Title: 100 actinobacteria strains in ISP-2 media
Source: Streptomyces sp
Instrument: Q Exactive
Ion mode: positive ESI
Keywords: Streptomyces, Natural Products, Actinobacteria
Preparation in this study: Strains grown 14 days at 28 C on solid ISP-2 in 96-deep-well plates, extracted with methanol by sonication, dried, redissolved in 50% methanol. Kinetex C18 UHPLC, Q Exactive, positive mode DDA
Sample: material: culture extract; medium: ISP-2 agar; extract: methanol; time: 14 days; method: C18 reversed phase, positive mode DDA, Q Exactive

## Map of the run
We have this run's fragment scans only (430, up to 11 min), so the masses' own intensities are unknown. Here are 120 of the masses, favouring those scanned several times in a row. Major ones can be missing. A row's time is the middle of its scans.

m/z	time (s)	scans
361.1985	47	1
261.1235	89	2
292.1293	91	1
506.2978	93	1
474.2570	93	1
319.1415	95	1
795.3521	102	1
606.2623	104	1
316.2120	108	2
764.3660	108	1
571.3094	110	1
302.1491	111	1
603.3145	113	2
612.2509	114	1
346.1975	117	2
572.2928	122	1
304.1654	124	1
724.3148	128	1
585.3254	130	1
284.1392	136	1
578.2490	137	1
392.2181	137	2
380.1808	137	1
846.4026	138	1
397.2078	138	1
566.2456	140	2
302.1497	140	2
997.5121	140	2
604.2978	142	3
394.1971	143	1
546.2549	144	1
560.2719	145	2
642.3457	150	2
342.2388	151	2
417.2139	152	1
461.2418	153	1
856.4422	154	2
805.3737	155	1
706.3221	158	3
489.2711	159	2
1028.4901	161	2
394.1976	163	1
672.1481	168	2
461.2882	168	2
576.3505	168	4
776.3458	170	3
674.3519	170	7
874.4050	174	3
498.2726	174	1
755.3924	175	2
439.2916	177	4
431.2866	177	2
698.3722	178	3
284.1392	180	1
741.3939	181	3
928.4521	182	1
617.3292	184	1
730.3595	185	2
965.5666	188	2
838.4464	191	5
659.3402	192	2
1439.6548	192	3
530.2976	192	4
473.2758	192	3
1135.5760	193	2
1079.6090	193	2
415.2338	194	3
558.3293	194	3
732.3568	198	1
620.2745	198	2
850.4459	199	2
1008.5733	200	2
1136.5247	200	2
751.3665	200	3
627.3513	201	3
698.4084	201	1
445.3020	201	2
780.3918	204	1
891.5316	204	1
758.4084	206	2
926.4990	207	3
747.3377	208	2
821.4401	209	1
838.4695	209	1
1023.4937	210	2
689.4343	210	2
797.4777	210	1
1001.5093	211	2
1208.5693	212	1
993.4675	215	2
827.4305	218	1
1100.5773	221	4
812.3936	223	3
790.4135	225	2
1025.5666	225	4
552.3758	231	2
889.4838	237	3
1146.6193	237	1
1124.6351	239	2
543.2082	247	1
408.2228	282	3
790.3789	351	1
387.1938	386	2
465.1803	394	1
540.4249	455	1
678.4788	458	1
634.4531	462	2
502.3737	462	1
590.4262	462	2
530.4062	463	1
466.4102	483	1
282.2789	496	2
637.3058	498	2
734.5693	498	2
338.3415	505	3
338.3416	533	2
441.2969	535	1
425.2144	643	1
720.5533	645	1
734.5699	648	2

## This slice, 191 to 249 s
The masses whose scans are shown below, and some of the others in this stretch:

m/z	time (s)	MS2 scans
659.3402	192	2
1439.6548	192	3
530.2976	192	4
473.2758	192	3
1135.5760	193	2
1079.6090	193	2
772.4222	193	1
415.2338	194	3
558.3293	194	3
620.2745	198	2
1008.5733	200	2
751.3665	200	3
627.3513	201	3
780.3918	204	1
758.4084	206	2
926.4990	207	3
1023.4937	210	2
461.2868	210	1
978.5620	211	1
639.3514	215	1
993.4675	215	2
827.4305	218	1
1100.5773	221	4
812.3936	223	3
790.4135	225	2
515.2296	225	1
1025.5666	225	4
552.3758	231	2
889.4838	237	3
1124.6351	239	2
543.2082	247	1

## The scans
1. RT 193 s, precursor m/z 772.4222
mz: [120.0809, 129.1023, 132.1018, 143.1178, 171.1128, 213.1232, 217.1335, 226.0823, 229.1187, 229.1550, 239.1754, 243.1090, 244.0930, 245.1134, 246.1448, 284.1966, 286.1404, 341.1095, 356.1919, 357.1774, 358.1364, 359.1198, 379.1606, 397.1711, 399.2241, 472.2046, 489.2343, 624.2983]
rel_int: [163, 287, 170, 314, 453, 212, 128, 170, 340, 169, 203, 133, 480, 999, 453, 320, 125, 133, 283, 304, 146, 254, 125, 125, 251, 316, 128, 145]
Fragments with one fitting formula: 120.0809 C8H10N+. Possible markers: 120.0809 (phenylalanine immonium). Formula: undetermined. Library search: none.

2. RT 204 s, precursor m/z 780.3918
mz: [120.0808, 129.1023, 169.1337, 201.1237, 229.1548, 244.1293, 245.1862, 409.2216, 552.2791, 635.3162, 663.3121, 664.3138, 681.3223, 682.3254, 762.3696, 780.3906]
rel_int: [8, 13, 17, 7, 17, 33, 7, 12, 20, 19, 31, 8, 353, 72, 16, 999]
Likely formula C37H55N7O10 ([M+Na]+, ion C37H55N7NaO10+). Class: Carboxylic acids and derivatives. This ion alone may not settle the call.
Peak formulas, by exact mass: 780.3906 C37H55N7NaO10+ (precursor); 229.1548 C11H21N2O3+; 169.1337 C9H17N2O+

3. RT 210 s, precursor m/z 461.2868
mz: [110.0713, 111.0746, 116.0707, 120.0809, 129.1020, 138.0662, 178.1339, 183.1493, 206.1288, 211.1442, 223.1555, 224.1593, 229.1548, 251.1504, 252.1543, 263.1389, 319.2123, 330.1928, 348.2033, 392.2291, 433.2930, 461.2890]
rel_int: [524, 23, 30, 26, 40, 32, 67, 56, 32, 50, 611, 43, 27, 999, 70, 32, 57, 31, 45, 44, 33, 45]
Formula: undetermined. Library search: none.

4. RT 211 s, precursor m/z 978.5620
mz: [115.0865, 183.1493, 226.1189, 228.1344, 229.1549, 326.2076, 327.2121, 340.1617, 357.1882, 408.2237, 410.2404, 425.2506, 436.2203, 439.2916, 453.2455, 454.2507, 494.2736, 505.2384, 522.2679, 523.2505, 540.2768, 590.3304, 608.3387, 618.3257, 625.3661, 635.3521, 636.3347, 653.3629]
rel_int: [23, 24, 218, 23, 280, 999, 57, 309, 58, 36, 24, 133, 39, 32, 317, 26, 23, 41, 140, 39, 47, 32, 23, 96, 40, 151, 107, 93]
Likely formula C45H75N11O13 ([M+H]+, ion C45H76N11O13+). A better scan would help confirm this.
Peak formulas, by exact mass: 229.1549 C11H21N2O3+; 226.1189 C10H16N3O3+

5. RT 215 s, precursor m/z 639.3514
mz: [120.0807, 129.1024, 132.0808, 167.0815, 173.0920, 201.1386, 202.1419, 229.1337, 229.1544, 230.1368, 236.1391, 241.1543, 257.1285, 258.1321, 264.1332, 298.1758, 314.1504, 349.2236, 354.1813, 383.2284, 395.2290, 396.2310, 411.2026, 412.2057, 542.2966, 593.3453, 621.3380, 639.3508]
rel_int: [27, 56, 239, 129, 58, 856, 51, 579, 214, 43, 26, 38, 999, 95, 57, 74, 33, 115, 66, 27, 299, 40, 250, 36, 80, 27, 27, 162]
Likely formula C33H46N6O7 ([M+H]+, ion C33H47N6O7+).
Peak formulas, by exact mass: 639.3508 C33H47N6O7+ (precursor); 542.2966 C28H40N5O6+ loss of C5H7NO; 411.2026 C22H27N4O4+; 395.2290 C19H31N4O5+; 354.1813 C20H24N3O3+; 298.1758 C14H24N3O4+; 257.1285 C15H17N2O2+; 229.1544 C11H21N2O3+; 229.1337 C14H17N2O+; 201.1386 C13H17N2+; 173.0920 C7H13N2O3+; 167.0815 C8H11N2O2+; 132.0808 C9H10N+

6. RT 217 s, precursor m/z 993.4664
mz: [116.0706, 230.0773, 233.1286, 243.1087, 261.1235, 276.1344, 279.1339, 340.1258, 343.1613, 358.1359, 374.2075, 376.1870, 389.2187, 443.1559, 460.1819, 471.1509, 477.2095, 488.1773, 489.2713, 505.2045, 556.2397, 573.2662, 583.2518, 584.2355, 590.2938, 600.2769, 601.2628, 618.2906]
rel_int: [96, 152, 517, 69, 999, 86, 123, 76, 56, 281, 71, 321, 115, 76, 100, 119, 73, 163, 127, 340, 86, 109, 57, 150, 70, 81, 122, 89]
Likely formula C47H64N10O14 ([M+H]+, ion C47H65N10O14+).
Peak formulas, by exact mass: 276.1344 C14H18N3O3+; 261.1235 C14H17N2O3+; 233.1286 C13H17N2O2+; 116.0706 C5H10NO2+

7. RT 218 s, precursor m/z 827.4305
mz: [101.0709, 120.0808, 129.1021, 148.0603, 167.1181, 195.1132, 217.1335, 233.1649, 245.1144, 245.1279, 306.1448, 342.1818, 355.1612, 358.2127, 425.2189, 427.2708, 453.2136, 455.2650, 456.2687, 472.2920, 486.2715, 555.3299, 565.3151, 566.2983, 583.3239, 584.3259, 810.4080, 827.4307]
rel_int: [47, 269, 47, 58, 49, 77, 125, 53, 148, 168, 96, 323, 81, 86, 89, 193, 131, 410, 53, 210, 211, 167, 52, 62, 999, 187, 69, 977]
Likely formula C40H58N8O11 ([M+H]+, ion C40H59N8O11+).
Peak formulas, by exact mass: 827.4307 C40H59N8O11+ (precursor); 358.2127 C20H28N3O3+; 342.1818 C19H24N3O3+; 245.1279 C14H17N2O2+; 233.1649 C14H21N2O+; 217.1335 C13H17N2O+; 195.1132 C10H15N2O2+; 167.1181 C9H15N2O+; 148.0603 C5H10NO4+; 120.0808 C8H10N+; 101.0709 C4H9N2O+

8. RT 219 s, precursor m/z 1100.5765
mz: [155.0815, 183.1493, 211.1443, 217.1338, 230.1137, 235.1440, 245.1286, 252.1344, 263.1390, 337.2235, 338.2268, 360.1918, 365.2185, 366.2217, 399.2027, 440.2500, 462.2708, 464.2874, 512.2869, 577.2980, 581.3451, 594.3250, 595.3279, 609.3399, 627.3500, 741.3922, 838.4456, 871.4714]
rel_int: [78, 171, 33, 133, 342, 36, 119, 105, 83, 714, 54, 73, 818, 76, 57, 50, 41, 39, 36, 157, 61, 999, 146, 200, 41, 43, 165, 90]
Ion formula C55H78N11O13+; adduct and structure open. Class: Carboxylic acids and derivatives.
Peak formulas, by exact mass: 263.1390 C14H19N2O3+; 252.1344 C12H18N3O3+; 245.1286 C14H17N2O2+; 217.1338 C13H17N2O+; 183.1493 C10H19N2O+; 155.0815 C7H11N2O2+

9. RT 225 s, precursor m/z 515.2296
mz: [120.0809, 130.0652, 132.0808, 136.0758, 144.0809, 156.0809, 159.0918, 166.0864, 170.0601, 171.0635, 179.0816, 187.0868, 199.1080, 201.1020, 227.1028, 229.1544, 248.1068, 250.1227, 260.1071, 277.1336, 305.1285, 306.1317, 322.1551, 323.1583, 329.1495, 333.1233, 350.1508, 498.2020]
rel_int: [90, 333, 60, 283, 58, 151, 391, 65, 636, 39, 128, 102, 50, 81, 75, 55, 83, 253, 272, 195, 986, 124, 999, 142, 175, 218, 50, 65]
Likely formula C29H30N4O5 ([M+H]+, ion C29H31N4O5+).
Chance of each structure for C29H30N4O5 [M+H]+: 0.38 NC(Cc1c[nH]c2ccccc12)C(=O)NC(Cc1ccc(O)cc1)C(=O)NC(Cc1ccccc1)C(=O)O; 0.09 NC(Cc1ccc(O)cc1)C(=O)NC(Cc1c[nH]c2ccccc12)C(=O)NC(Cc1ccccc1)C(=O)O; 0.53 none of these
Peak formulas, by exact mass: 498.2020 C29H28N3O5+ loss of NH3; 350.1508 C20H20N3O3+ loss of C9H11NO2; 333.1233 C20H17N2O3+ loss of C9H14N2O2; 329.1495 C18H21N2O4+ loss of C11H10N2O; 322.1551 C19H20N3O2+ loss of C10H11NO3; 305.1285 C19H17N2O2+; 277.1336 C18H17N2O+; 260.1071 C18H14NO+; 250.1227 C17H16NO+; 248.1068 C17H14NO+; 229.1544 C11H21N2O3+; 227.1028 C10H15N2O4+; 201.1020 C12H13N2O+; 199.1080 C9H15N2O3+; 187.0868 C11H11N2O+; 179.0816 C9H11N2O2+; 170.0601 C11H8NO+; 166.0864 C9H12NO2+; 159.0918 C10H11N2+; 156.0809 C11H10N+; 144.0809 C10H10N+; 136.0758 C8H10NO+; 132.0808 C9H10N+; 130.0652 C9H8N+; 120.0809 C8H10N+

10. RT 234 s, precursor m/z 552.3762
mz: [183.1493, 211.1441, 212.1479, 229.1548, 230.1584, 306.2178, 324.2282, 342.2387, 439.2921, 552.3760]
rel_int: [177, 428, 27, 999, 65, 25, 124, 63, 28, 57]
Likely formula C28H49N5O6 ([M+H]+, ion C28H50N5O6+). Class: Carboxylic acids and derivatives.
Chance of each structure for C28H49N5O6 [M+H]+: 0.33 CC(C)CC(N)C(=O)N1CCCC1C(=O)NC(CC(C)C)C(=O)N1CCCC1C(=O)NC(CC(C)C)C(=O)O; 0.10 CCC(C)C(N)C(=O)N1CCCC1C(=O)NC(C(=O)N1CCCC1C(=O)NC(C(=O)O)C(C)CC)C(C)CC (in silico); 0.57 none of these
Peak formulas, by exact mass: 552.3760 C28H50N5O6+ (precursor); 342.2387 C17H32N3O4+; 324.2282 C17H30N3O3+; 229.1548 C11H21N2O3+; 211.1441 C11H19N2O2+; 183.1493 C10H19N2O+

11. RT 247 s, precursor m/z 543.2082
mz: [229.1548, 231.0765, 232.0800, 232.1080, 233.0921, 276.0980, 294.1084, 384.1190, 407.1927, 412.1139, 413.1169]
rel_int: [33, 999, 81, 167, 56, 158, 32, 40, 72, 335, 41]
Ranked ion formulas (unconfirmed): C26H31N4O9+ 0.08. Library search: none.

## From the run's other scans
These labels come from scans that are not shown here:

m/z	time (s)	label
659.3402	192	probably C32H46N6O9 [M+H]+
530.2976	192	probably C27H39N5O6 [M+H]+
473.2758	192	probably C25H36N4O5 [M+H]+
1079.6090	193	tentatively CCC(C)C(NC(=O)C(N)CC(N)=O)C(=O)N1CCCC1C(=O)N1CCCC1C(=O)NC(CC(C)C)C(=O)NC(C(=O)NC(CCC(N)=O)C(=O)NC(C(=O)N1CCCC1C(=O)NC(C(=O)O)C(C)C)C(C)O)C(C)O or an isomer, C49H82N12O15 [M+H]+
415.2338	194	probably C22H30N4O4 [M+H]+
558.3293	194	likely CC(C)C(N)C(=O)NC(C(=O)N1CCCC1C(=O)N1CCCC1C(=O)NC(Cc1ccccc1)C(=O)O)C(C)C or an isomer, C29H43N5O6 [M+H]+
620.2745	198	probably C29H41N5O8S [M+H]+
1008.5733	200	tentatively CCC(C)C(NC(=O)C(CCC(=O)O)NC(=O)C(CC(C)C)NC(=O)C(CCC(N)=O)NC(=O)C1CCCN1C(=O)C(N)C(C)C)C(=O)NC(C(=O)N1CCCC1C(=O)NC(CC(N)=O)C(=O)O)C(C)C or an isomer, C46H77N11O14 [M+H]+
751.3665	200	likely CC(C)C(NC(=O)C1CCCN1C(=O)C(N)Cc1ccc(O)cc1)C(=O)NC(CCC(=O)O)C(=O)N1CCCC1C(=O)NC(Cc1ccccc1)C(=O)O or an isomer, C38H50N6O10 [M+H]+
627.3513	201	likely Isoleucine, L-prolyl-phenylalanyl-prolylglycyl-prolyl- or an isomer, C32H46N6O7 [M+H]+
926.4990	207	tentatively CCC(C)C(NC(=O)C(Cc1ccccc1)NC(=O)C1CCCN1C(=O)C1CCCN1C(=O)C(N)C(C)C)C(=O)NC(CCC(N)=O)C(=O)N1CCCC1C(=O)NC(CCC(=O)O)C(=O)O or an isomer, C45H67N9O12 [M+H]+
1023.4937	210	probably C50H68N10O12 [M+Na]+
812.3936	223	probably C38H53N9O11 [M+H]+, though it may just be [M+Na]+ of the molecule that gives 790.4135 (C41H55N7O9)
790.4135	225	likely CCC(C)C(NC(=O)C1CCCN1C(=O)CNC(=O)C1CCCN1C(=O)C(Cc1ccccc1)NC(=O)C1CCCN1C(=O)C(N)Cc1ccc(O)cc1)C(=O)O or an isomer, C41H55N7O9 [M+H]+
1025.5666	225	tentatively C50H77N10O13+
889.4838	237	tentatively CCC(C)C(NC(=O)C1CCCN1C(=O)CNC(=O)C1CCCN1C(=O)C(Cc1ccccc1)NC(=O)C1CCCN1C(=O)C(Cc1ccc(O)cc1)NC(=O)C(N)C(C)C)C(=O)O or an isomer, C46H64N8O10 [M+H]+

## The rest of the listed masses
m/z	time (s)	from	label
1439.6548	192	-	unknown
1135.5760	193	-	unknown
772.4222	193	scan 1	unknown
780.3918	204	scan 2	probably C37H55N7O10 [M+Na]+
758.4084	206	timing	probably [M+H]+ of the molecule that gives 780.3918 (C37H55N7O10)
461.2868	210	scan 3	unknown
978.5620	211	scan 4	probably C45H75N11O13 [M+H]+
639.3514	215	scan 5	probably C33H46N6O7 [M+H]+
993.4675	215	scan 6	probably C47H64N10O14 [M+H]+
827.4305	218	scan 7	probably C40H58N8O11 [M+H]+
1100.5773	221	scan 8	C55H78N11O13+
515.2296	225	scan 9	probably C29H30N4O5 [M+H]+
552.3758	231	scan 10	probably C28H49N5O6 [M+H]+
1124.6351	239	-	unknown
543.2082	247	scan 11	unknown

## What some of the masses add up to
- At 204 s, 2 masses probably come from one molecule, C37H55N7O10: 780.3918 [M+Na]+ and 758.4084 [M+H]+.